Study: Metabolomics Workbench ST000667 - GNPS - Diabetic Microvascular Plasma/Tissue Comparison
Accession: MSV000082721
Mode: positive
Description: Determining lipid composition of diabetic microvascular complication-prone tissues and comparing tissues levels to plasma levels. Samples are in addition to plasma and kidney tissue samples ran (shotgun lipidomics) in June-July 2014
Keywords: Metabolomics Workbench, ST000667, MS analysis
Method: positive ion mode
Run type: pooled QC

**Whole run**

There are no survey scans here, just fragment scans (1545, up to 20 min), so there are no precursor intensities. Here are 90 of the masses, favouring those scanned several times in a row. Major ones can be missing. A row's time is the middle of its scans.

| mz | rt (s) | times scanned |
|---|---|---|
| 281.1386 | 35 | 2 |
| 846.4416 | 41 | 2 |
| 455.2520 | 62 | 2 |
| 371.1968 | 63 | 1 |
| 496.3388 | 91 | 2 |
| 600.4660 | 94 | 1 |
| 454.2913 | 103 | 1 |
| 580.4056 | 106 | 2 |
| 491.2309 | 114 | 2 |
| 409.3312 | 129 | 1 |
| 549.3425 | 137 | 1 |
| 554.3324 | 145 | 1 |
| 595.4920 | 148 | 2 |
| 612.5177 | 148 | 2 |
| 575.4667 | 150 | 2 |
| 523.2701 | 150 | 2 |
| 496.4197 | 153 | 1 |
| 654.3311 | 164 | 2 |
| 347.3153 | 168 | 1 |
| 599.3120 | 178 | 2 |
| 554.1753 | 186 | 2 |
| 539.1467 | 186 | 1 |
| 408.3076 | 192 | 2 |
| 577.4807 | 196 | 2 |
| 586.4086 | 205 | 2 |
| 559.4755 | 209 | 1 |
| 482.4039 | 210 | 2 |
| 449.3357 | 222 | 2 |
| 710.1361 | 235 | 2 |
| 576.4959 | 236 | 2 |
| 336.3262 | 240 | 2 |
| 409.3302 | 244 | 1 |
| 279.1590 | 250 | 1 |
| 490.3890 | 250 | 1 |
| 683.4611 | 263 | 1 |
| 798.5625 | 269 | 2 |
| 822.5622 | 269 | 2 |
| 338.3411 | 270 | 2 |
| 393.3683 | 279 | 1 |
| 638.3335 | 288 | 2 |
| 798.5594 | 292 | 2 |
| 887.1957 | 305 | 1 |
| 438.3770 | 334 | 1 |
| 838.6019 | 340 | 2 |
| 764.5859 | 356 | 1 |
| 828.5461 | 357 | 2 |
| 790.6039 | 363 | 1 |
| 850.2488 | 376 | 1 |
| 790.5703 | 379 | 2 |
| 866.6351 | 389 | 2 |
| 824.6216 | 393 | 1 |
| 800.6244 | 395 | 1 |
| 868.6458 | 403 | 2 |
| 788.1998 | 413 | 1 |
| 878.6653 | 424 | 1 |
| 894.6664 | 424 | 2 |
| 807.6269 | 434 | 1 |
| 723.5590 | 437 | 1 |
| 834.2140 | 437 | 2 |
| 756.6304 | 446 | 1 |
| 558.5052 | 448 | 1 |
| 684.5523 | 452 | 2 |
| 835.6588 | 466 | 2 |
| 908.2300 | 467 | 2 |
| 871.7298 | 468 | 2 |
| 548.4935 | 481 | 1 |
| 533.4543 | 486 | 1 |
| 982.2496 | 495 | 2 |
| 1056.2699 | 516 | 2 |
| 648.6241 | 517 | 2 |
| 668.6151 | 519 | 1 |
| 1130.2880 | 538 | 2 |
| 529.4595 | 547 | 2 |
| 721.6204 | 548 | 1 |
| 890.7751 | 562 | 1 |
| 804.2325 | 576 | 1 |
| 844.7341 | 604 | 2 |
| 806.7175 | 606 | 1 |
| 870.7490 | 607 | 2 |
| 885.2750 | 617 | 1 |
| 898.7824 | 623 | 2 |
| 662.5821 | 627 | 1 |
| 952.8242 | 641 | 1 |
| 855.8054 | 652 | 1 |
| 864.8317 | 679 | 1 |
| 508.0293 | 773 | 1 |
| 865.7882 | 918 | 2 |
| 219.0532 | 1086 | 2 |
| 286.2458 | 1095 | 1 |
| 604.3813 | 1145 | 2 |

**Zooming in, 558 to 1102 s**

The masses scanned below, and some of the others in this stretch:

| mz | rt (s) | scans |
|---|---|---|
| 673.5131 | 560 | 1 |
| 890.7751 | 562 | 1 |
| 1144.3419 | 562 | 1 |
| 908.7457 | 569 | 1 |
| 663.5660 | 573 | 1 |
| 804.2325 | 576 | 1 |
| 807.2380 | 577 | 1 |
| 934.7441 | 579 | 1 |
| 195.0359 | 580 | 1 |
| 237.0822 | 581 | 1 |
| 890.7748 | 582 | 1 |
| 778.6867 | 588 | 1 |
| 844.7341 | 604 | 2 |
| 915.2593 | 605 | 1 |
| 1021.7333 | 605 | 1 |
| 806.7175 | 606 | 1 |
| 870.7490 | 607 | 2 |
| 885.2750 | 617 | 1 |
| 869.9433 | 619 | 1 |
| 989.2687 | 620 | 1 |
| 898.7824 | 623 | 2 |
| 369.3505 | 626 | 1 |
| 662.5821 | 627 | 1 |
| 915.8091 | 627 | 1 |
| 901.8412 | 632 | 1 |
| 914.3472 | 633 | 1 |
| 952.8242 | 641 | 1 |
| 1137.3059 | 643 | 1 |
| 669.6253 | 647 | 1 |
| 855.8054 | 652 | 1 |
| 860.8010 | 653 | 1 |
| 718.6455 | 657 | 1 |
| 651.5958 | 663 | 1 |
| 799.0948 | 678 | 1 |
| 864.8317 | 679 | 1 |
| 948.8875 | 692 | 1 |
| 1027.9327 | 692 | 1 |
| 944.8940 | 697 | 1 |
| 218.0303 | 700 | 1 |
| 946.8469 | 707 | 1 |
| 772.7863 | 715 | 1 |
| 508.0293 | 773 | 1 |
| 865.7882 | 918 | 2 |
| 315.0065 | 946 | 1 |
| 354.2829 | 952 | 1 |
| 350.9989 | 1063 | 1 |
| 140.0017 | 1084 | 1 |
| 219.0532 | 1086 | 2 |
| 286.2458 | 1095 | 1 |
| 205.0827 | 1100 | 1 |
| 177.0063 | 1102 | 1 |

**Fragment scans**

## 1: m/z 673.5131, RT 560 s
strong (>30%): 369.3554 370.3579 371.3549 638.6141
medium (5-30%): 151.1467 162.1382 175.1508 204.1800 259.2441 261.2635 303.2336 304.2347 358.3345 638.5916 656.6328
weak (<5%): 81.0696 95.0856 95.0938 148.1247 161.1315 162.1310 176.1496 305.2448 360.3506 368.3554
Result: Reads as inorganic or metal-containing ion. A better scan would help confirm this.

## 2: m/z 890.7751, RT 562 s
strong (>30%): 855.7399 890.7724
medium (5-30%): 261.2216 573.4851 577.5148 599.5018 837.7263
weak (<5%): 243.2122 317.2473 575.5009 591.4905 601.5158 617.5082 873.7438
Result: Ion formula C55H104NO7+; adduct and structure open.

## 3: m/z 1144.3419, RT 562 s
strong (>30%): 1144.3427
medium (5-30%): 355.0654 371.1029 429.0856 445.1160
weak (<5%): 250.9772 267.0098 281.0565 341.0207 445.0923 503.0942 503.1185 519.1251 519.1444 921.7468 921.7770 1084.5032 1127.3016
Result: Reads as siloxane background ion.

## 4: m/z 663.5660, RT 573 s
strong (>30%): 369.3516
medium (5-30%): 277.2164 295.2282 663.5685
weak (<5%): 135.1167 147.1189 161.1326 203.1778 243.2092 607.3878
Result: Likely formula C45H74O3 ([M+H]+, ion C45H75O3+). Likely class: Steroids and steroid derivatives.
Peaks: m/z 161.1326 C12H17+ | m/z 277.2164 C18H29O2+ | m/z 295.2282 C18H31O3+ | m/z 369.3516 C27H45+ | m/z 663.5685 C45H75O3+ precursor
Structure candidates for C45H74O3 [M+H]+, most likely first: CCCCCc1oc(CCCCCCC(=O)OC2CCC3(C)C(=CCC4C3CCC3(C)C(C(C)CCCC(C)C)CCC43)C2)c(C)c1C 0.14 | not listed 0.86

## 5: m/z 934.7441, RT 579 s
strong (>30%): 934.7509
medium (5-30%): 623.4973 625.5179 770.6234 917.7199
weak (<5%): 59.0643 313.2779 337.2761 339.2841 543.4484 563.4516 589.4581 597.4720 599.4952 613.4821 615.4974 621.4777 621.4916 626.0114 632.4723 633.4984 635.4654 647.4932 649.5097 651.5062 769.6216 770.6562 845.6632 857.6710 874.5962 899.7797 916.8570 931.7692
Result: Tentative composition C59H100NO7+. Likely class: Glycerolipids.
Peaks: m/z 337.2761 C21H37O3+ | m/z 613.4821 C39H65O5+ | m/z 625.5179 C41H69O4+ | m/z 770.6234 C52H82O4+• | m/z 845.6632 C55H89O6+ | m/z 917.7199 C59H97O7+ | m/z 934.7509 C59H100NO7+ precursor

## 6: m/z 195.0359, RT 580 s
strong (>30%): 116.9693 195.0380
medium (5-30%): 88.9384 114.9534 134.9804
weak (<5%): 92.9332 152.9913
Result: Reads as inorganic or metal-containing ion.

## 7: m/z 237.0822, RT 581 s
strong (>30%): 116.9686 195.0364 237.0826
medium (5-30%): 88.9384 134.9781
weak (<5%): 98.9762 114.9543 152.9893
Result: Reads as inorganic or metal-containing ion.

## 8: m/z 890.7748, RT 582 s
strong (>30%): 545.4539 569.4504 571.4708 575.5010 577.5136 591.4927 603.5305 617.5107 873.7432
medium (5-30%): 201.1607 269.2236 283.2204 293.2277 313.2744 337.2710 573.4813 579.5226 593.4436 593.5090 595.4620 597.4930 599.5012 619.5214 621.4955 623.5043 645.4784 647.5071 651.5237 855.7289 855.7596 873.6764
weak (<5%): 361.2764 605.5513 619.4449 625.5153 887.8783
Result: Ion formula C55H104NO7+; adduct and structure open. A better scan would help confirm this.

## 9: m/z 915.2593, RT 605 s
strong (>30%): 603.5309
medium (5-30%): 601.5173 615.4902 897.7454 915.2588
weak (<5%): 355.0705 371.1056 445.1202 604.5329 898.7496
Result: Reads as siloxane background ion. A better scan would help confirm this.

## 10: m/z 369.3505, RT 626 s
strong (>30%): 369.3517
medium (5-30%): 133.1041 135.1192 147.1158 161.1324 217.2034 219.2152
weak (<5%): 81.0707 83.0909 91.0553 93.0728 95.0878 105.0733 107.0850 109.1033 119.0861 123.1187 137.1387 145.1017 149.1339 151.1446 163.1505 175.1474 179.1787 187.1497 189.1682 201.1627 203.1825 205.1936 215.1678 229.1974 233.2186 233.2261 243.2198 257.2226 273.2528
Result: Ion formula C27H45+; adduct and structure open. A better scan would help confirm this.

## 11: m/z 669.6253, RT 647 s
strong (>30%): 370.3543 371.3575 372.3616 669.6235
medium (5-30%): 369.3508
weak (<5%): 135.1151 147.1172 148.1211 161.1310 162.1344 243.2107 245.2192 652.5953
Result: Candidate ion formulas, none certain: C44H81N2O2+ 0.78.

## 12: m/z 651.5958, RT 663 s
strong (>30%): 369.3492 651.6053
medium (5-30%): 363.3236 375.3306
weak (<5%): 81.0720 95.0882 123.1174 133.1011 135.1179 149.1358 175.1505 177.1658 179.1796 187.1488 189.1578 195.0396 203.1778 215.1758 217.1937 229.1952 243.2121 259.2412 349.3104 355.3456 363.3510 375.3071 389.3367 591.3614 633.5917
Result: Fragments with one fitting formula: 133.1011 C10H13+. Candidate ion formulas, none certain: C40H79N2O4+ 0.09.

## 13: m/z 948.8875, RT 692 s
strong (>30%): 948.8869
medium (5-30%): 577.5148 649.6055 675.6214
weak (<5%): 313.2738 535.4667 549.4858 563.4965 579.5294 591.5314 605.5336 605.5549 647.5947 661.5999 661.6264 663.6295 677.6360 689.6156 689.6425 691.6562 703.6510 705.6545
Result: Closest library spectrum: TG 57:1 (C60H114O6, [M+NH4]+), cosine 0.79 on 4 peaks; too weak to name it.

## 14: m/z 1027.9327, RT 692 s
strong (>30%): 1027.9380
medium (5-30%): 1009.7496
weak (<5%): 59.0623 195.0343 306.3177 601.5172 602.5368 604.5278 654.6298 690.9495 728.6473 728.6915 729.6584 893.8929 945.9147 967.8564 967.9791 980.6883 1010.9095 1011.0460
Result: Tentative composition C65H123N2O6+. Another ion of the same compound would help confirm this.
Peaks: m/z 306.3177 C21H40N+ | m/z 602.5368 C35H72NO6+ | m/z 604.5278 C38H70NO4+ | m/z 728.6473 C46H84N2O4+• | m/z 728.6915 C48H90NO3+ | m/z 893.8929 C58H117O5+ | m/z 945.9147 C64H117N2O2+ | m/z 967.8564 C62H113NO6+• | m/z 1010.9095 C65H120NO6+ | m/z 1027.9380 C65H123N2O6+ precursor

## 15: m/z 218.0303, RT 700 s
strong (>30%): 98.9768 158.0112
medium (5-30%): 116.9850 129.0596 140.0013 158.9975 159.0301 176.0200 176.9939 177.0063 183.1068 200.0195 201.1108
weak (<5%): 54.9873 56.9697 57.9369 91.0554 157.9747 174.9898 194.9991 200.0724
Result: Likely calcium adduct ion: CaC6H12NO5+.

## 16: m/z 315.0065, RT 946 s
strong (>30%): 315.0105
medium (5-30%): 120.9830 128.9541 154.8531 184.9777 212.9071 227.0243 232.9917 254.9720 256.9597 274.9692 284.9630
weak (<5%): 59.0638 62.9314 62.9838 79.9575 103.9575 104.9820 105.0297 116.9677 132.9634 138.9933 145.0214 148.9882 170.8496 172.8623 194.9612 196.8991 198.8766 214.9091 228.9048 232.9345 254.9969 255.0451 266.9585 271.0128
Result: Reads as inorganic or metal-containing ion.

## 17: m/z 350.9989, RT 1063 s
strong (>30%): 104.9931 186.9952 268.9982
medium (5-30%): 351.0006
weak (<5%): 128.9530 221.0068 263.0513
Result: Likely salt cluster ion: C8H12O8Na5+.

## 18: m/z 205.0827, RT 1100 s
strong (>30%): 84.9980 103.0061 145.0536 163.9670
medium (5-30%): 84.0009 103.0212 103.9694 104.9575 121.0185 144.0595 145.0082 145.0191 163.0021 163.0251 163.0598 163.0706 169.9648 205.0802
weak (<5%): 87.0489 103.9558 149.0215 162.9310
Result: Likely calcium adduct ion: CaC6H17N2O3+.

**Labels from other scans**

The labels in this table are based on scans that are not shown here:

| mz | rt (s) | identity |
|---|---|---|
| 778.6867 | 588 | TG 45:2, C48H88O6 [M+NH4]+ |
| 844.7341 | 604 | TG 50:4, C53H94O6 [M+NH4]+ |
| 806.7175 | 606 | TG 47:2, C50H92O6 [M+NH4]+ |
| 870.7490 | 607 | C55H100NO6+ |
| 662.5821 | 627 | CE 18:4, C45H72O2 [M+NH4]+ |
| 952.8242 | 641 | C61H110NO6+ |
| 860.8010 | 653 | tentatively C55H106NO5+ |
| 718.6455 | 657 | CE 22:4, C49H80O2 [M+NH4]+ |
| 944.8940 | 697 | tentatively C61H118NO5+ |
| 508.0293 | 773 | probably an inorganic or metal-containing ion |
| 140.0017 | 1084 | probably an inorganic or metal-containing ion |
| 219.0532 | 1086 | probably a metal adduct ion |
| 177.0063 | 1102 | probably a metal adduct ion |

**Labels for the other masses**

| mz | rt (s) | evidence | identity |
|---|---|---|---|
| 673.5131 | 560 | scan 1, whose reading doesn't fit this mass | not assigned |
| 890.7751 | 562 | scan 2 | probably C55H104NO7+ |
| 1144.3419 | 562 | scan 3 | probably a siloxane background ion |
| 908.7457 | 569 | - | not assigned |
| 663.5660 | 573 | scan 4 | probably C45H74O3 [M+H]+ |
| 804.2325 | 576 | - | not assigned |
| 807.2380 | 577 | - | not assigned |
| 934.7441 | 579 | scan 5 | tentatively C59H100NO7+ |
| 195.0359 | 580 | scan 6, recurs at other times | probably an inorganic or metal-containing ion (perhaps background, or a peak's tail) |
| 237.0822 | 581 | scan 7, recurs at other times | probably an inorganic or metal-containing ion (perhaps background, or a peak's tail) |
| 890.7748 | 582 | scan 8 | probably C55H104NO7+ |
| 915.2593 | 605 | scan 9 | probably a siloxane background ion |
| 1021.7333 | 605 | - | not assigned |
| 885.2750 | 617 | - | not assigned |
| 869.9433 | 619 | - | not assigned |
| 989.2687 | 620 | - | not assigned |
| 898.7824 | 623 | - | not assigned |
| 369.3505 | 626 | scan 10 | probably C27H45+ |
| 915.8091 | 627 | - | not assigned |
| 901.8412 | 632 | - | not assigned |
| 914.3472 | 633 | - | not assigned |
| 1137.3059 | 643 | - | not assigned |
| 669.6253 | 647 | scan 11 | not assigned |
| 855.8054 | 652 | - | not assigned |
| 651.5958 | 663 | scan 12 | not assigned |
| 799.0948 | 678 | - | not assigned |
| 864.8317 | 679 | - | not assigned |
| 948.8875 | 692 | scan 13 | not assigned |
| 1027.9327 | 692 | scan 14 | tentatively C65H123N2O6+ |
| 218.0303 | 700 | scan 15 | probably a calcium adduct ion |
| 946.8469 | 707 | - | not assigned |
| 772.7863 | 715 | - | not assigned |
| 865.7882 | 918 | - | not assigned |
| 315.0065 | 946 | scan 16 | probably an inorganic or metal-containing ion |
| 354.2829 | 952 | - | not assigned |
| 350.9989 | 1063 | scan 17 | probably a salt cluster ion |
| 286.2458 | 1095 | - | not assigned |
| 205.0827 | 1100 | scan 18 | probably a calcium adduct ion |